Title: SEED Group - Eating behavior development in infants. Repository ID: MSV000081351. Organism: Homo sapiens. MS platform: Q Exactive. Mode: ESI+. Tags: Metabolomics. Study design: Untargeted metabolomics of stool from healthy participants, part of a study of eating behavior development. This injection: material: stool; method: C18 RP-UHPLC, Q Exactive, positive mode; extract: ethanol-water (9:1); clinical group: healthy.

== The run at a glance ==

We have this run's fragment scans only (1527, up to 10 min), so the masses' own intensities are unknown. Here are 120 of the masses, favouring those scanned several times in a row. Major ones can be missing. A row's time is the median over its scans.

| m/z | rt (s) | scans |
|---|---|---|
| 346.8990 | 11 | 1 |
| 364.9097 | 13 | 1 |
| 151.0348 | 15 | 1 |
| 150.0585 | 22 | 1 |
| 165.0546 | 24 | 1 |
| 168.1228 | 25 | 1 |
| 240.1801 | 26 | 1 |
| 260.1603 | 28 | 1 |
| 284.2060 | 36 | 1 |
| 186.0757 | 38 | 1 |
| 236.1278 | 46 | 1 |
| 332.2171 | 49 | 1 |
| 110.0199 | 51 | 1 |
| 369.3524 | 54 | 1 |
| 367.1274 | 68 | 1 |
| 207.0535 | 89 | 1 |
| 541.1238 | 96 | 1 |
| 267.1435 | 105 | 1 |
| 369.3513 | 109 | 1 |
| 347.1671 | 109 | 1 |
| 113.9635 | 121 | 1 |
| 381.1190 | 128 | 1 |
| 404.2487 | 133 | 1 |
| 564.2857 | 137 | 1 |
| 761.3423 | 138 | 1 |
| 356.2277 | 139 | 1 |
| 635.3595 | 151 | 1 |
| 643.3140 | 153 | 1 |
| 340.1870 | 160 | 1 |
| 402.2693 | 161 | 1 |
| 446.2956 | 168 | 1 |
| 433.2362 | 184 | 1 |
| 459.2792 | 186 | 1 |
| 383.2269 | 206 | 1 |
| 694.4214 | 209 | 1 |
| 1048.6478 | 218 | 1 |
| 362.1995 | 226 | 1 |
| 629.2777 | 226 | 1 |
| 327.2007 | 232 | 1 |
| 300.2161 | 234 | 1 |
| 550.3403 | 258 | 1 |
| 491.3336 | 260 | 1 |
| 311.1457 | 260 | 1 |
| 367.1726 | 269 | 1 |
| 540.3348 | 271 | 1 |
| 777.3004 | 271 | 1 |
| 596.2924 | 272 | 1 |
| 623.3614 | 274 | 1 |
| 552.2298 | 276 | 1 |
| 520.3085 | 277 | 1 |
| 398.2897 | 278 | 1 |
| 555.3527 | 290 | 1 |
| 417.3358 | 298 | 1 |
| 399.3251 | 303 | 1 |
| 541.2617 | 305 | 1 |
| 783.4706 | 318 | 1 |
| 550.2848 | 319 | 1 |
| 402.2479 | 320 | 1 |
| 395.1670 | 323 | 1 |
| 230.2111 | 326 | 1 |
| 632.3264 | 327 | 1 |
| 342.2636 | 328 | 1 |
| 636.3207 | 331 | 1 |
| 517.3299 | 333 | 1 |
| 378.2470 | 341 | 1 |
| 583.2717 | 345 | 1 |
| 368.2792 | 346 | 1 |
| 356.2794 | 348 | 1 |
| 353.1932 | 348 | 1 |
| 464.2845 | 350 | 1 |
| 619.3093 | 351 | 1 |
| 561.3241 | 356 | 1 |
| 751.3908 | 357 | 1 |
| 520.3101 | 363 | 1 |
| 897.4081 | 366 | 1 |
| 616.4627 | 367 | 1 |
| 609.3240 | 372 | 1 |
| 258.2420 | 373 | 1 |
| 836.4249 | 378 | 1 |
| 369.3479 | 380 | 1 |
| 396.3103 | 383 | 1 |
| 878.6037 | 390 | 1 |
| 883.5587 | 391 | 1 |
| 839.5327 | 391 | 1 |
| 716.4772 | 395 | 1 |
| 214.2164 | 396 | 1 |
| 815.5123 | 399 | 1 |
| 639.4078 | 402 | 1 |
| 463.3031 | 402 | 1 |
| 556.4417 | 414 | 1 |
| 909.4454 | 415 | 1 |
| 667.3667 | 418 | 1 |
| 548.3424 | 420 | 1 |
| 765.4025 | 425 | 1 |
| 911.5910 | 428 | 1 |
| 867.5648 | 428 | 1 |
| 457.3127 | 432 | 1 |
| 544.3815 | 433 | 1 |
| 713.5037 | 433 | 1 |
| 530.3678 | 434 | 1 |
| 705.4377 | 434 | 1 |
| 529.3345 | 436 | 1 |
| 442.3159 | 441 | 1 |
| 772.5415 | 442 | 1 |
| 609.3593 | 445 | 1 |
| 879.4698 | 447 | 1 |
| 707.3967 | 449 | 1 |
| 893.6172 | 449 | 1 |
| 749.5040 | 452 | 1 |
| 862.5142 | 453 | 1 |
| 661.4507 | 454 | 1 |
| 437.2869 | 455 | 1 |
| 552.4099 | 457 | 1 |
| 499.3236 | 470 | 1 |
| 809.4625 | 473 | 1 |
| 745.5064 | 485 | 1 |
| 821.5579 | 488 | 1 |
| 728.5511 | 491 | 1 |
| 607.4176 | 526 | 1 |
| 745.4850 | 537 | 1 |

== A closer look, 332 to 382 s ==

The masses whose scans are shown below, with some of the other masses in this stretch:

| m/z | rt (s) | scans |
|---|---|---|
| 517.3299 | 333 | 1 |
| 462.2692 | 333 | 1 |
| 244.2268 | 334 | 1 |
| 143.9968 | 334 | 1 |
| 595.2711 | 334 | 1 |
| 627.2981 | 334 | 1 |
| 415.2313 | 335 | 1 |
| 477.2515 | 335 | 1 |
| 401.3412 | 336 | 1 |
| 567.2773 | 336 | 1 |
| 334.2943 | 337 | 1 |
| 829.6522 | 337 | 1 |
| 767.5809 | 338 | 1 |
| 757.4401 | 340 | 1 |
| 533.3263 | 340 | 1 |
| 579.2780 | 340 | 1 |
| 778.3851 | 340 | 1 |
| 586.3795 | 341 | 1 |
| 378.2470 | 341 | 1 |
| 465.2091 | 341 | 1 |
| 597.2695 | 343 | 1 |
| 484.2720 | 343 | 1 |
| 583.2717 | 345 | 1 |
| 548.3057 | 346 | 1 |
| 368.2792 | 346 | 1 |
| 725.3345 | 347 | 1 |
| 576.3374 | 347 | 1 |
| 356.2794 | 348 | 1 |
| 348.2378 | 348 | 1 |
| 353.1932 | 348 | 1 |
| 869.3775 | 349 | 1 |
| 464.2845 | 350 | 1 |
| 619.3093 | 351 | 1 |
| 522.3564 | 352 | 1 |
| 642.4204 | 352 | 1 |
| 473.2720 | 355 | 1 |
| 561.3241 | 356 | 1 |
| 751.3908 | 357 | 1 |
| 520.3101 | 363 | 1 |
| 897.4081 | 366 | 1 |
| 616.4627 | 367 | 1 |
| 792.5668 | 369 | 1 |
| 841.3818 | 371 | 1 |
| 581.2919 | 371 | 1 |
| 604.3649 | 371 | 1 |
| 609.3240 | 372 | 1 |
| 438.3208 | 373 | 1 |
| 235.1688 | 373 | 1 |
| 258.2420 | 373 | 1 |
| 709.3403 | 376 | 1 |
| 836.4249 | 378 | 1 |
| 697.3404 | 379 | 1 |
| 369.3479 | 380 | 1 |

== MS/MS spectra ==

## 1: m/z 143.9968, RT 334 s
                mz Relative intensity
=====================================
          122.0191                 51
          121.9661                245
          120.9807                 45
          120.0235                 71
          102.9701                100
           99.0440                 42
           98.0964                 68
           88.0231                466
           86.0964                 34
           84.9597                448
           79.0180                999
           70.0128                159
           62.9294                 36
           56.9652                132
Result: Fragments with one fitting formula: 79.0180 C5H3O+.

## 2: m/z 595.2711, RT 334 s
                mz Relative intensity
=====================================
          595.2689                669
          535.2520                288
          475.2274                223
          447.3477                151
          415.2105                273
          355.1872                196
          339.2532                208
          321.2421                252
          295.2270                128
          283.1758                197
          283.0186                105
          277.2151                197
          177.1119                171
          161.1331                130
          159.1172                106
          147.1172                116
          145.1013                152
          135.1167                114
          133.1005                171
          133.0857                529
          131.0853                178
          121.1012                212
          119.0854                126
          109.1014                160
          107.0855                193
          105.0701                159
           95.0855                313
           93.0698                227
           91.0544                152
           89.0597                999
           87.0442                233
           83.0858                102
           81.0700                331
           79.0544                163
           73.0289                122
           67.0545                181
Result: Tentative composition C28H44NaO12+. Another ion of the same compound would help confirm this.
Peaks: m/z 595.2689 C28H44NaO12+ precursor | m/z 535.2520 C26H40NaO10+ (C2H4O2 lost) | m/z 415.2105 C22H32NaO6+ | m/z 355.1872 C20H28NaO4+ | m/z 339.2532 C20H35O4+ | m/z 321.2421 C20H33O3+ | m/z 295.2270 C18H31O3+ | m/z 283.1758 C12H27O7+ | m/z 277.2151 C18H29O2+ | m/z 177.1119 C8H17O4+ | m/z 161.1331 C12H17+ | m/z 159.1172 C12H15+ | m/z 147.1172 C11H15+ | m/z 145.1013 C11H13+ | m/z 135.1167 C10H15+ | m/z 131.0853 C10H11+ | m/z 121.1012 C9H13+ | m/z 119.0854 C9H11+ | m/z 109.1014 C8H13+ | m/z 107.0855 C8H11+ | m/z 105.0701 C8H9+ | m/z 95.0855 C7H11+ | m/z 93.0698 C7H9+ | m/z 91.0544 C7H7+ | m/z 89.0597 C4H9O2+ | m/z 87.0442 C4H7O2+ | m/z 83.0858 C6H11+ | m/z 81.0700 C6H9+ | m/z 79.0544 C6H7+ | m/z 73.0289 C3H5O2+ | m/z 67.0545 C5H7+

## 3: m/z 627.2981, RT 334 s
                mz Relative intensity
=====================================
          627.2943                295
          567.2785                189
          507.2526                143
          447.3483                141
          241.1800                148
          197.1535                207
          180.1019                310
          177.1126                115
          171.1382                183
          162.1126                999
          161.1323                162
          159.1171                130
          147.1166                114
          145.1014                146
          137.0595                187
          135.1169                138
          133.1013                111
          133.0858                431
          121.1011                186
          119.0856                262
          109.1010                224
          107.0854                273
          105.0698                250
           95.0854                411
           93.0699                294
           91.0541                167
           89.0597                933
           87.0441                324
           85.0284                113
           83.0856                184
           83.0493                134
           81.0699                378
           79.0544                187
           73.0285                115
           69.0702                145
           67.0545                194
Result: Tentative composition C29H48NaO13+. Another ion of the same compound would help confirm this.
Peaks: m/z 627.2943 C29H48NaO13+ precursor | m/z 241.1800 C14H25O3+ | m/z 197.1535 C12H21O2+ | m/z 177.1126 C8H17O4+ | m/z 171.1382 C10H19O2+ | m/z 161.1323 C12H17+ | m/z 159.1171 C12H15+ | m/z 147.1166 C11H15+ | m/z 145.1014 C11H13+ | m/z 137.0595 C8H9O2+ | m/z 135.1169 C10H15+ | m/z 121.1011 C9H13+ | m/z 119.0856 C9H11+ | m/z 109.1010 C8H13+ | m/z 107.0854 C8H11+ | m/z 105.0698 C8H9+ | m/z 95.0854 C7H11+ | m/z 93.0699 C7H9+ | m/z 91.0541 C7H7+ | m/z 89.0597 C4H9O2+ | m/z 87.0441 C4H7O2+ | m/z 85.0284 C4H5O2+ | m/z 83.0856 C6H11+ | m/z 83.0493 C5H7O+ | m/z 81.0699 C6H9+ | m/z 79.0544 C6H7+ | m/z 73.0285 C3H5O2+ | m/z 69.0702 C5H9+ | m/z 67.0545 C5H7+

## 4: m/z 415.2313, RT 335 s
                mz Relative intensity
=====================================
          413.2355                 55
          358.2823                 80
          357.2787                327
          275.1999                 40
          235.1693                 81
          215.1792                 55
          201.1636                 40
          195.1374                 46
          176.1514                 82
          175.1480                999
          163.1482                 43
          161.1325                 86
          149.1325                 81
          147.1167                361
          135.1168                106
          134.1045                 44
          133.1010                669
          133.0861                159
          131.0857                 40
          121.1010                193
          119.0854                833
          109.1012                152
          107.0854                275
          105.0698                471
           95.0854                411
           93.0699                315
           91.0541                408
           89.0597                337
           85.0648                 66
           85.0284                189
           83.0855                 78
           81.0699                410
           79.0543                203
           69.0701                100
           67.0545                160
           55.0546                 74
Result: Likely formula C21H34O8 ([M+H]+, ion C21H35O8+).
Possible structures for C21H34O8 [M+H]+ (probability): CC(=O)OC(C)C=CC1=C(C)CC(OC2OC(CO)C(O)C(O)C2O)CC1(C)C (in silico): 0.11 | something else: 0.89
Peaks: m/z 275.1999 C18H27O2+ | m/z 235.1693 C15H23O2+ | m/z 215.1792 C16H23+ | m/z 201.1636 C15H21+ | m/z 195.1374 C12H19O2+ | m/z 175.1480 C13H19+ | m/z 163.1482 C12H19+ | m/z 161.1325 C12H17+ | m/z 149.1325 C11H17+ | m/z 147.1167 C11H15+ | m/z 135.1168 C10H15+ | m/z 131.0857 C10H11+ | m/z 121.1010 C9H13+ | m/z 119.0854 C9H11+ | m/z 109.1012 C8H13+ | m/z 107.0854 C8H11+ | m/z 105.0698 C8H9+ | m/z 95.0854 C7H11+ | m/z 93.0699 C7H9+ | m/z 91.0541 C7H7+ | m/z 89.0597 C4H9O2+ | m/z 85.0648 C5H9O+ | m/z 85.0284 C4H5O2+ | m/z 83.0855 C6H11+ | m/z 81.0699 C6H9+ | m/z 79.0543 C6H7+ | m/z 69.0701 C5H9+ | m/z 67.0545 C5H7+ | m/z 55.0546 C4H7+

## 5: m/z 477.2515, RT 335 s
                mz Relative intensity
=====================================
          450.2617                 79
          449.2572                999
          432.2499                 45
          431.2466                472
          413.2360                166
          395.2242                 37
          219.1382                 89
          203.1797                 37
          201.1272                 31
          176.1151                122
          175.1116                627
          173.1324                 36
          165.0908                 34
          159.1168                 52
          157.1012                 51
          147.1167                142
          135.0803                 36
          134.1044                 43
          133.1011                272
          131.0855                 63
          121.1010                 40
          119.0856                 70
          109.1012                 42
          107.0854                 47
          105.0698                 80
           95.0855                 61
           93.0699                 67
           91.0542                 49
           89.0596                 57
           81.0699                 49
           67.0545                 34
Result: Mass differences fit CO to 449.2572, CH2O2 to 431.2466, CH2O2 + H2O to 413.2360. Fragments with one fitting formula: 159.1168 C12H15+, 157.1012 C12H13+, 147.1167 C11H15+, 131.0855 C10H11+, 119.0856 C9H11+, 105.0698 C8H9+, 95.0855 C7H11+, 93.0699 C7H9+, 89.0596 C4H9O2+. Formula candidates: C26H38ClN2O4+, score 0.15; C25H38N2O5P+, score 0.14.

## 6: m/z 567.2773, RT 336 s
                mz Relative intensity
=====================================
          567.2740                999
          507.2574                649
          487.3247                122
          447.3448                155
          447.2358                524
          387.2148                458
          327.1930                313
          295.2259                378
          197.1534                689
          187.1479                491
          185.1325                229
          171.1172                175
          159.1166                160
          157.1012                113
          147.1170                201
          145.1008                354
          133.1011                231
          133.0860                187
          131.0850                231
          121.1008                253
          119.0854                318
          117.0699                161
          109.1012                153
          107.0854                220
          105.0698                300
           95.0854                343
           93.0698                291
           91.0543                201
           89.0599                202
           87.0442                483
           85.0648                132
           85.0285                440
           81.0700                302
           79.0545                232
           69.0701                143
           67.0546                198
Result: Likely formula C27H44O11 ([M+Na]+, ion C27H44NaO11+). Another ion of the same compound would help confirm this.
Peaks: m/z 567.2740 C27H44NaO11+ precursor | m/z 387.2148 C21H32NaO5+ | m/z 327.1930 C19H28NaO3+ | m/z 295.2259 C18H31O3+ | m/z 197.1534 C12H21O2+ | m/z 187.1479 C14H19+ | m/z 185.1325 C14H17+ | m/z 171.1172 C13H15+ | m/z 159.1166 C12H15+ | m/z 157.1012 C12H13+ | m/z 147.1170 C11H15+ | m/z 145.1008 C11H13+ | m/z 131.0850 C10H11+ | m/z 121.1008 C9H13+ | m/z 119.0854 C9H11+ | m/z 117.0699 C9H9+ | m/z 109.1012 C8H13+ | m/z 107.0854 C8H11+ | m/z 105.0698 C8H9+ | m/z 95.0854 C7H11+ | m/z 93.0698 C7H9+ | m/z 91.0543 C7H7+ | m/z 89.0599 C4H9O2+ | m/z 87.0442 C4H7O2+ | m/z 85.0648 C5H9O+ | m/z 85.0285 C4H5O2+ | m/z 81.0700 C6H9+ | m/z 79.0545 C6H7+ | m/z 69.0701 C5H9+ | m/z 67.0546 C5H7+

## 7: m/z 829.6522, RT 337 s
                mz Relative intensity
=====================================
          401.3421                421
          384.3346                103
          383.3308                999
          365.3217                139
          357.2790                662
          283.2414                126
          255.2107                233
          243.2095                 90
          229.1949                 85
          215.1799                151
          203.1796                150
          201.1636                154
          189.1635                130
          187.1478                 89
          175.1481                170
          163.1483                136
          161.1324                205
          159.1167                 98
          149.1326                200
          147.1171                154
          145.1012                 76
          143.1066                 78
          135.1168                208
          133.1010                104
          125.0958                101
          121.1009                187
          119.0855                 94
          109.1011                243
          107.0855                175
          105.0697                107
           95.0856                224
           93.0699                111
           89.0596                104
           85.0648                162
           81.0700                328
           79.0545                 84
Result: Fragments with one fitting formula: 163.1483 C12H19+, 161.1324 C12H17+, 159.1167 C12H15+, 149.1326 C11H17+, 147.1171 C11H15+, 145.1012 C11H13+, 143.1066 C8H15O2+, 135.1168 C10H15+, 125.0958 C8H13O+, 121.1009 C9H13+, 119.0855 C9H11+, 109.1011 C8H13+, 107.0855 C8H11+, 105.0697 C8H9+, 95.0856 C7H11+, 93.0699 C7H9+, 89.0596 C4H9O2+, 85.0648 C5H9O+, 81.0700 C6H9+, 79.0545 C6H7+.

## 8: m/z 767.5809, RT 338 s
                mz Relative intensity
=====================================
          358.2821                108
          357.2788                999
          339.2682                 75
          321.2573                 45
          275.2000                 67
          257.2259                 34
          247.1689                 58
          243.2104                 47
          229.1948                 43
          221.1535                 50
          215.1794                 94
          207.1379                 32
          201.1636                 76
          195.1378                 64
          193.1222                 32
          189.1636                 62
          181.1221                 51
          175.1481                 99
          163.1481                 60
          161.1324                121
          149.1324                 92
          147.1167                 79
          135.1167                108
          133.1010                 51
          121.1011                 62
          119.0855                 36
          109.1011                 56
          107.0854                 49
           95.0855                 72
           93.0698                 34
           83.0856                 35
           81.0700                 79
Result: [M+H]+ of C48H78O7; a weak lead is CC(CCC(=O)OC1CCC2(C)C(CCC3C2CC(O)C2(C)C(C(C)CCC(=O)O)CCC32)C1)C1CCC2C3CCC4CC(O)CCC4(C)C3CC(O)C12C or something close to it.
Peaks: m/z 357.2788 C24H37O2+ | m/z 339.2682 C24H35O+ | m/z 321.2573 C24H33+ | m/z 275.2000 C18H27O2+ | m/z 247.1689 C16H23O2+ | m/z 243.2104 C18H27+ | m/z 229.1948 C17H25+ | m/z 221.1535 C14H21O2+ | m/z 215.1794 C16H23+ | m/z 201.1636 C15H21+ | m/z 195.1378 C12H19O2+ | m/z 189.1636 C14H21+ | m/z 181.1221 C11H17O2+ | m/z 175.1481 C13H19+ | m/z 163.1481 C12H19+ | m/z 161.1324 C12H17+ | m/z 149.1324 C11H17+ | m/z 147.1167 C11H15+ | m/z 135.1167 C10H15+ | m/z 121.1011 C9H13+ | m/z 109.1011 C8H13+ | m/z 107.0854 C8H11+ | m/z 95.0855 C7H11+ | m/z 81.0700 C6H9+

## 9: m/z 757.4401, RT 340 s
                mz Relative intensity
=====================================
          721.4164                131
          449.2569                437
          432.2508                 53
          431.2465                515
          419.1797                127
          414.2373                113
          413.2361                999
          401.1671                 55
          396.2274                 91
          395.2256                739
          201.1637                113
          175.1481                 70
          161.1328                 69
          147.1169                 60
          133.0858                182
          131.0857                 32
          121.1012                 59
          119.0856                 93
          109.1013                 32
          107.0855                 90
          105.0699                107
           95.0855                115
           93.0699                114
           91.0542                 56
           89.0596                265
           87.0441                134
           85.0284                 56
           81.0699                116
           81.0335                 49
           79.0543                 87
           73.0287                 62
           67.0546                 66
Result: Fragments with one fitting formula: 161.1328 C12H17+, 147.1169 C11H15+, 121.1012 C9H13+, 119.0856 C9H11+, 107.0855 C8H11+, 105.0699 C8H9+, 95.0855 C7H11+, 93.0699 C7H9+, 91.0542 C7H7+, 89.0596 C4H9O2+, 87.0441 C4H7O2+, 85.0284 C4H5O2+, 81.0699 C6H9+, 79.0543 C6H7+, 73.0287 C3H5O2+, 67.0546 C5H7+. Possible markers: 89.0596 (polyethylene glycol unit).

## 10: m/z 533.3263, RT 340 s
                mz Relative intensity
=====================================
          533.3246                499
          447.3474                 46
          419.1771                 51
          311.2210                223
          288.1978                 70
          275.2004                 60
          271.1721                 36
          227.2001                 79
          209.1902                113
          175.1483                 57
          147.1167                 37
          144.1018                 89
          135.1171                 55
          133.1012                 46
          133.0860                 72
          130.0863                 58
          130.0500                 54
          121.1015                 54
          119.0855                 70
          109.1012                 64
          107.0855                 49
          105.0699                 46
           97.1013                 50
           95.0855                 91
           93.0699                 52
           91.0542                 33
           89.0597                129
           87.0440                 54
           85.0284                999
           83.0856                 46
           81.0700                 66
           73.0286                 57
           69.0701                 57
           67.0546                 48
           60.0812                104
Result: Fragments with one fitting formula: 144.1018 C7H14NO2+, 135.1171 C10H15+, 130.0863 C6H12NO2+, 130.0500 C5H8NO3+, 121.1015 C9H13+, 119.0855 C9H11+, 109.1012 C8H13+, 97.1013 C7H13+, 95.0855 C7H11+, 93.0699 C7H9+, 89.0597 C4H9O2+, 87.0440 C4H7O2+, 85.0284 C4H5O2+, 81.0700 C6H9+, 73.0286 C3H5O2+, 69.0701 C5H9+, 60.0812 C3H10N+. Possible markers: 85.0284 (the acylcarnitine marker). Formula candidates: C26H49N2O7S+, score 0.19.

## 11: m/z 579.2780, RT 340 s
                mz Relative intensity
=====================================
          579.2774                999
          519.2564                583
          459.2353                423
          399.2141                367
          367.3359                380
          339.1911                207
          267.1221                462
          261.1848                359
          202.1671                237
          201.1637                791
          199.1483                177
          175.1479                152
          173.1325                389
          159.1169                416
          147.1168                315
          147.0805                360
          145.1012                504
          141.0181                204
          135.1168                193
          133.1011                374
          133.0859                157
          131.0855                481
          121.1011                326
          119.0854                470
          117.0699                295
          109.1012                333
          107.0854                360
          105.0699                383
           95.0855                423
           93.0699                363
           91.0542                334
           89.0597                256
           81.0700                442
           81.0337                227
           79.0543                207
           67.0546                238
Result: Tentative composition C28H44NaO11+.
Peaks: m/z 579.2774 C28H44NaO11+ precursor | m/z 519.2564 C26H40NaO9+ (C2H4O2 lost) | m/z 459.2353 C24H36NaO7+ | m/z 399.2141 C22H32NaO5+ | m/z 267.1221 C14H19O5+ | m/z 261.1848 C17H25O2+ | m/z 201.1637 C15H21+ | m/z 199.1483 C15H19+ | m/z 175.1479 C13H19+ | m/z 173.1325 C13H17+ | m/z 159.1169 C12H15+ | m/z 147.1168 C11H15+ | m/z 147.0805 C10H11O+ | m/z 145.1012 C11H13+ | m/z 141.0181 C6H5O4+ | m/z 135.1168 C10H15+ | m/z 131.0855 C10H11+ | m/z 121.1011 C9H13+ | m/z 119.0854 C9H11+ | m/z 117.0699 C9H9+ | m/z 109.1012 C8H13+ | m/z 107.0854 C8H11+ | m/z 105.0699 C8H9+ | m/z 95.0855 C7H11+ | m/z 93.0699 C7H9+ | m/z 91.0542 C7H7+ | m/z 89.0597 C4H9O2+ | m/z 81.0700 C6H9+ | m/z 81.0337 C5H5O+ | m/z 79.0543 C6H7+ | m/z 67.0546 C5H7+

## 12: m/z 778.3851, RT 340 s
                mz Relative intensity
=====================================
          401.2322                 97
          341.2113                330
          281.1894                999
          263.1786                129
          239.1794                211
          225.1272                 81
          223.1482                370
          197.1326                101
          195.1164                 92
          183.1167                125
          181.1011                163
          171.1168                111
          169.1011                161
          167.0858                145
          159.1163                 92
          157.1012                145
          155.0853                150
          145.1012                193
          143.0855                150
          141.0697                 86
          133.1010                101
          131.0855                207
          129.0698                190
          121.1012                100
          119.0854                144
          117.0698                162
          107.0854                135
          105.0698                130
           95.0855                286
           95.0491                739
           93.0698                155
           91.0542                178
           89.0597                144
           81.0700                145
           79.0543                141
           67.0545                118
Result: Tentative composition C36H60NO17+.
Peaks: m/z 401.2322 C24H33O5+ | m/z 341.2113 C22H29O3+ | m/z 281.1894 C20H25O+ | m/z 263.1786 C20H23+ | m/z 239.1794 C18H23+ | m/z 225.1272 C16H17O+ | m/z 223.1482 C17H19+ | m/z 197.1326 C15H17+ | m/z 195.1164 C15H15+ | m/z 183.1167 C14H15+ | m/z 181.1011 C14H13+ | m/z 171.1168 C13H15+ | m/z 169.1011 C13H13+ | m/z 167.0858 C13H11+ | m/z 159.1163 C12H15+ | m/z 157.1012 C12H13+ | m/z 155.0853 C12H11+ | m/z 145.1012 C11H13+ | m/z 143.0855 C11H11+ | m/z 141.0697 C11H9+ | m/z 131.0855 C10H11+ | m/z 129.0698 C10H9+ | m/z 121.1012 C9H13+ | m/z 119.0854 C9H11+ | m/z 117.0698 C9H9+ | m/z 107.0854 C8H11+ | m/z 105.0698 C8H9+ | m/z 95.0855 C7H11+ | m/z 95.0491 C6H7O+ | m/z 93.0698 C7H9+ | m/z 91.0542 C7H7+ | m/z 89.0597 C4H9O2+ | m/z 81.0700 C6H9+ | m/z 79.0543 C6H7+ | m/z 67.0545 C5H7+

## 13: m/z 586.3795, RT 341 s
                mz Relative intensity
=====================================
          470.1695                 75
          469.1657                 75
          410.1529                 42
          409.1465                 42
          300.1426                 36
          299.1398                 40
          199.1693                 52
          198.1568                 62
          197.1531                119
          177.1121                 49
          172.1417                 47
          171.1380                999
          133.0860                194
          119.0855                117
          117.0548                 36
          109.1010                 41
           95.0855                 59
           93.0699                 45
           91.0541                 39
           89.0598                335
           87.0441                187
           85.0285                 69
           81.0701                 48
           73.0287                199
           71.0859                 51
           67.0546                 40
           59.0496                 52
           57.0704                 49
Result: Likely formula C27H52O12 ([M+NH4]+, ion C27H56NO12+). Class: Carboxylic acids and derivatives.
Possible structures for C27H52O12 [M+NH4]+ (probability): CCCCCCCC(=O)OCCOCCOCCOCCOCCOCCOCCOCCOCCC(=O)O: 0.48 | CCCCC(CC)C(=O)OCCOCCOCCOCCOCCOCCOCCOCCOCCC(=O)O: 0.18 | CCCCCCCC(=O)OCCOCCOCCOCCOCCOCCOCCOCCOCC(=O)OC: 0.04 | something else: 0.30
Peaks: m/z 199.1693 C12H23O2+ | m/z 197.1531 C12H21O2+ | m/z 177.1121 C8H17O4+ | m/z 171.1380 C10H19O2+ | m/z 119.0855 C9H11+ | m/z 109.1010 C8H13+ | m/z 95.0855 C7H11+ | m/z 93.0699 C7H9+ | m/z 89.0598 C4H9O2+ | m/z 87.0441 C4H7O2+ | m/z 85.0285 C4H5O2+ | m/z 81.0701 C6H9+ | m/z 73.0287 C3H5O2+ | m/z 71.0859 C5H11+ | m/z 67.0546 C5H7+ | m/z 59.0496 C3H7O+ | m/z 57.0704 C4H9+

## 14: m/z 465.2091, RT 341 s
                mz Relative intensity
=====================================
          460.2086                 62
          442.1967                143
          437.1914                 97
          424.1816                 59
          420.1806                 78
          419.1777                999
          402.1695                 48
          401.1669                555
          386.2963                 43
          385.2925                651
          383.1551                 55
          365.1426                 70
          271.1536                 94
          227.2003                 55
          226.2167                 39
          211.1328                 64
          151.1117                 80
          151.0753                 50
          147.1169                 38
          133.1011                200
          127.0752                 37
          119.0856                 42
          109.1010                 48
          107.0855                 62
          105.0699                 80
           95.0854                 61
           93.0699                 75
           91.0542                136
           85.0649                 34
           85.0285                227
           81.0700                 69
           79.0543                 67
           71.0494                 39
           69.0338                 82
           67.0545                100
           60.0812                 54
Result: Fragments with one fitting formula: 151.1117 C10H15O+, 107.0855 C8H11+, 105.0699 C8H9+, 95.0854 C7H11+, 93.0699 C7H9+, 91.0542 C7H7+, 85.0285 C4H5O2+, 81.0700 C6H9+, 79.0543 C6H7+, 69.0338 C4H5O+, 67.0545 C5H7+, 60.0812 C3H10N+. Possible markers: 85.0285 (the acylcarnitine marker).

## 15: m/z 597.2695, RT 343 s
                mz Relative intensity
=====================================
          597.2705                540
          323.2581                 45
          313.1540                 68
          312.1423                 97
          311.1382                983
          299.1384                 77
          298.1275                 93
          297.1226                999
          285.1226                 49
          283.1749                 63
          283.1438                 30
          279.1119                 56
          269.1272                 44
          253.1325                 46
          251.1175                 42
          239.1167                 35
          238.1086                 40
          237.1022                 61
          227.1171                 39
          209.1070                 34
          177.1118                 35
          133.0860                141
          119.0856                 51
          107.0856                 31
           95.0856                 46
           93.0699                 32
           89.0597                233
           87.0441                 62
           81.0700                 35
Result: Tentative composition C34H37N4O6+.
Peaks: m/z 597.2705 C34H37N4O6+ precursor | m/z 313.1540 C18H21N2O3+ | m/z 311.1382 C18H19N2O3+ | m/z 299.1384 C17H19N2O3+ | m/z 297.1226 C17H17N2O3+ | m/z 285.1226 C16H17N2O3+ | m/z 279.1119 C17H15N2O2+ | m/z 269.1272 C16H17N2O2+ | m/z 253.1325 C16H17N2O+ | m/z 251.1175 C16H15N2O+ | m/z 237.1022 C15H13N2O+ | m/z 119.0856 C9H11+ | m/z 95.0856 C7H11+ | m/z 87.0441 C4H7O2+

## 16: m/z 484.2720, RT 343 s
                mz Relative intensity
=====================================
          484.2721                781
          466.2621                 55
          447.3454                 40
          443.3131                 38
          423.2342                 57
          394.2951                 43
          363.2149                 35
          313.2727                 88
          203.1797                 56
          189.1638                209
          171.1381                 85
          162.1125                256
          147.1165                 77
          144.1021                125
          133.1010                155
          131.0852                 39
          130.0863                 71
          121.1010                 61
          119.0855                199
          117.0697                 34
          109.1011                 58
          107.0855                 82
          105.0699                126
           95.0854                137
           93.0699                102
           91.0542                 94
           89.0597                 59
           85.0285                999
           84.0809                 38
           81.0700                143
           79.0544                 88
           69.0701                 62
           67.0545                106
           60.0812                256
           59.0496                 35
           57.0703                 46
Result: Formula only (level 4): ion C25H42NO6S+; adduct uncertain.
Peaks: m/z 484.2721 C25H42NO6S+ precursor | m/z 466.2621 C25H40NO5S+ (H2O lost) | m/z 394.2951 C23H40NO4+ (C2H2O2S lost) | m/z 313.2727 C19H37O3+ | m/z 203.1797 C15H23+ | m/z 189.1638 C14H21+ | m/z 171.1381 C10H19O2+ | m/z 162.1125 C7H16NO3+ | m/z 147.1165 C11H15+ | m/z 144.1021 C7H14NO2+ | m/z 130.0863 C6H12NO2+ | m/z 121.1010 C9H13+ | m/z 119.0855 C9H11+ | m/z 109.1011 C8H13+ | m/z 107.0855 C8H11+ | m/z 105.0699 C8H9+ | m/z 95.0854 C7H11+ | m/z 93.0699 C7H9+ | m/z 91.0542 C7H7+ | m/z 85.0285 C4H5O2+ | m/z 81.0700 C6H9+ | m/z 79.0544 C6H7+ | m/z 69.0701 C5H9+ | m/z 67.0545 C5H7+ | m/z 60.0812 C3H10N+ | m/z 57.0703 C4H9+

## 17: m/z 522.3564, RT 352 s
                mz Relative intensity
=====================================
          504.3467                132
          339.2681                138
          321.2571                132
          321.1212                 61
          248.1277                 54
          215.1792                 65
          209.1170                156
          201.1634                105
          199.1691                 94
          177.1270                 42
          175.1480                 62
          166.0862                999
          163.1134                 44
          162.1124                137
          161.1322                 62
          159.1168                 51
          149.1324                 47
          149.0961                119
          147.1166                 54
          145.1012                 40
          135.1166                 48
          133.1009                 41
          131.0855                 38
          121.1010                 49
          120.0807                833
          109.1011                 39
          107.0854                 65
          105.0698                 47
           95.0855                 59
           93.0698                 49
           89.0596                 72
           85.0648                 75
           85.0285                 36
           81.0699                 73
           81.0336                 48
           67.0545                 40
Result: Ion formula C33H48NO4+; adduct and structure open. Class: Steroids and steroid derivatives.
Peaks: m/z 504.3467 C33H46NO3+ (H2O lost) | m/z 339.2681 C24H35O+ | m/z 321.2571 C24H33+ | m/z 248.1277 C14H18NO3+ | m/z 215.1792 C16H23+ | m/z 209.1170 C12H17O3+ | m/z 201.1634 C15H21+ | m/z 199.1691 C12H23O2+ | m/z 177.1270 C12H17O+ | m/z 175.1480 C13H19+ | m/z 166.0862 C9H12NO2+ | m/z 162.1124 C7H16NO3+ | m/z 161.1322 C12H17+ | m/z 159.1168 C12H15+ | m/z 149.1324 C11H17+ | m/z 149.0961 C10H13O+ | m/z 147.1166 C11H15+ | m/z 135.1166 C10H15+ | m/z 121.1010 C9H13+ | m/z 120.0807 C8H10N+ | m/z 107.0854 C8H11+ | m/z 105.0698 C8H9+ | m/z 95.0855 C7H11+ | m/z 93.0698 C7H9+ | m/z 85.0648 C5H9O+ | m/z 81.0699 C6H9+ | m/z 81.0336 C5H5O+ | m/z 67.0545 C5H7+

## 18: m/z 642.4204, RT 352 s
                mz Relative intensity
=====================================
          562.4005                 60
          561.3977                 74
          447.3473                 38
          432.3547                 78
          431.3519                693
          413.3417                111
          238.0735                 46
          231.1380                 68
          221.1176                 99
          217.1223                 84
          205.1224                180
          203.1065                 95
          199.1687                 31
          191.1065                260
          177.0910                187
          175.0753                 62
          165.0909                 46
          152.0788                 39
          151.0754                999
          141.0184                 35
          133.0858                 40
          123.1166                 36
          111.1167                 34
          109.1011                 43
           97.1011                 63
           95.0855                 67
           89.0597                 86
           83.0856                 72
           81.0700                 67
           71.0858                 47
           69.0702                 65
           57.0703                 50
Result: Likely formula C34H56O10 ([M+NH4]+, ion C34H60NO10+).
Peaks: m/z 561.3977 C30H57O9+ (C4H3NO lost) | m/z 431.3519 C28H47O3+ | m/z 413.3417 C28H45O2+ | m/z 231.1380 C15H19O2+ | m/z 221.1176 C13H17O3+ | m/z 217.1223 C14H17O2+ | m/z 205.1224 C13H17O2+ | m/z 203.1065 C13H15O2+ | m/z 191.1065 C12H15O2+ | m/z 177.0910 C11H13O2+ | m/z 175.0753 C11H11O2+ | m/z 165.0909 C10H13O2+ | m/z 151.0754 C9H11O2+ | m/z 109.1011 C8H13+ | m/z 97.1011 C7H13+ | m/z 95.0855 C7H11+ | m/z 83.0856 C6H11+ | m/z 81.0700 C6H9+ | m/z 71.0858 C5H11+ | m/z 69.0702 C5H9+ | m/z 57.0703 C4H9+

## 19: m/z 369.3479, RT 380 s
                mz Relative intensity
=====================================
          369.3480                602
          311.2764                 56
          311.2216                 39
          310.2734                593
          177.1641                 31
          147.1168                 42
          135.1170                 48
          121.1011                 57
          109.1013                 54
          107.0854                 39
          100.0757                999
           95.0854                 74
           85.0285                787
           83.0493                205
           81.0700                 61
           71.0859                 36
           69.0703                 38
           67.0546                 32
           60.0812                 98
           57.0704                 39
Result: Ion formula C22H45N2O2+; adduct and structure open.
Peaks: m/z 369.3480 C22H45N2O2+ precursor | m/z 310.2734 C19H36NO2+ (C3H9N lost) | m/z 147.1168 C11H15+ | m/z 135.1170 C10H15+ | m/z 121.1011 C9H13+ | m/z 109.1013 C8H13+ | m/z 100.0757 C5H10NO+ | m/z 95.0854 C7H11+ | m/z 85.0285 C4H5O2+ | m/z 83.0493 C5H7O+ | m/z 81.0700 C6H9+ | m/z 60.0812 C3H10N+

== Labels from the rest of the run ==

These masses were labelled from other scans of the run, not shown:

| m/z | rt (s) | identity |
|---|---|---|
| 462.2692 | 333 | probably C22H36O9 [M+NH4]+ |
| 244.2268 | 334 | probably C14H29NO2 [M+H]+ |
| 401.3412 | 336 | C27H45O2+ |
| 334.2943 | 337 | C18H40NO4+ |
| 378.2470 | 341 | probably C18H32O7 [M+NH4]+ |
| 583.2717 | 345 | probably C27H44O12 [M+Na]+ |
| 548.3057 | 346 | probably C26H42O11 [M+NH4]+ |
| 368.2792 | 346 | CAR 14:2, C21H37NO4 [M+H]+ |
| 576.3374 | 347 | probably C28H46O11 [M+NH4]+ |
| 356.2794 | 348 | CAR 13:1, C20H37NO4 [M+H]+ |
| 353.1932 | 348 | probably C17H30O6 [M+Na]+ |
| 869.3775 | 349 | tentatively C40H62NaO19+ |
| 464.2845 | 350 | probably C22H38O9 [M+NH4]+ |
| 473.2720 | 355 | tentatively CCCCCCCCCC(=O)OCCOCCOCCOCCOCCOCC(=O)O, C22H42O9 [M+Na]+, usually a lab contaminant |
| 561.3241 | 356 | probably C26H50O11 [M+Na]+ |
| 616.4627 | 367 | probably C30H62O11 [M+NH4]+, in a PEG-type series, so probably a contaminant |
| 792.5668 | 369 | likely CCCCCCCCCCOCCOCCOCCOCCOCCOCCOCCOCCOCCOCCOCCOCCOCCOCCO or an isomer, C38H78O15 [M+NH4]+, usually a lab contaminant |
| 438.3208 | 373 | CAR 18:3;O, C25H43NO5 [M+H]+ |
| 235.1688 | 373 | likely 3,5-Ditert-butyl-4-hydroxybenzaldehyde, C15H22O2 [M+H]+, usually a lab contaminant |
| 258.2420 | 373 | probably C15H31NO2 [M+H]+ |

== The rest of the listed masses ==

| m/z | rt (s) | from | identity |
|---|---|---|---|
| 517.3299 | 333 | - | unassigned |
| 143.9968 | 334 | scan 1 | unassigned |
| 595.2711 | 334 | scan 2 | tentatively C28H44NaO12+ |
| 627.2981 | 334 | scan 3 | tentatively C29H48NaO13+ |
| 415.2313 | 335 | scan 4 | probably C21H34O8 [M+H]+ |
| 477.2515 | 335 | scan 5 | unassigned |
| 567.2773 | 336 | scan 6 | probably C27H44O11 [M+Na]+ |
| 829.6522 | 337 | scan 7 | unassigned |
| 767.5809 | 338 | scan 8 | tentatively CC(CCC(=O)OC1CCC2(C)C(CCC3C2CC(O)C2(C)C(C(C)CCC(=O)O)CCC32)C1)C1CCC2C3CCC4CC(O)CCC4(C)C3CC(O)C12C or an isomer, C48H78O7 [M+H]+ |
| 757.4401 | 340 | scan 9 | unassigned |
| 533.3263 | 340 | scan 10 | unassigned |
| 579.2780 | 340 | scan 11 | tentatively C28H44NaO11+ |
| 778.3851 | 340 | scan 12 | tentatively C36H60NO17+ |
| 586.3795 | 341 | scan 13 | probably C27H52O12 [M+NH4]+ |
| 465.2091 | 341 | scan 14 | unassigned |
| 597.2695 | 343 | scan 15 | tentatively C34H37N4O6+ |
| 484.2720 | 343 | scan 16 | C25H42NO6S+ |
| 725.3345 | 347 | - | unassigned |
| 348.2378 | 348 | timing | probably [M+NH4]+ of the molecule that gives 353.1932 (C17H30O6) |
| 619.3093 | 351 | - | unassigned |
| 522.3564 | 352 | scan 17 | C33H48NO4+ |
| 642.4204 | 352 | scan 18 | probably C34H56O10 [M+NH4]+ |
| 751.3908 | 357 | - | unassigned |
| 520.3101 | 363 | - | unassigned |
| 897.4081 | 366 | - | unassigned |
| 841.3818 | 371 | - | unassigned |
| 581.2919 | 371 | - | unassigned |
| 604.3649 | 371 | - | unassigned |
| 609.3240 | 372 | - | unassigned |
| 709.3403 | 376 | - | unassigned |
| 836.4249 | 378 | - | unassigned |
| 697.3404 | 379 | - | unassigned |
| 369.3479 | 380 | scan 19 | C22H45N2O2+ |

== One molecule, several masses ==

- At 348 s, 2 masses probably come from one molecule, C17H30O6: 353.1932 [M+Na]+ and 348.2378 [M+NH4]+.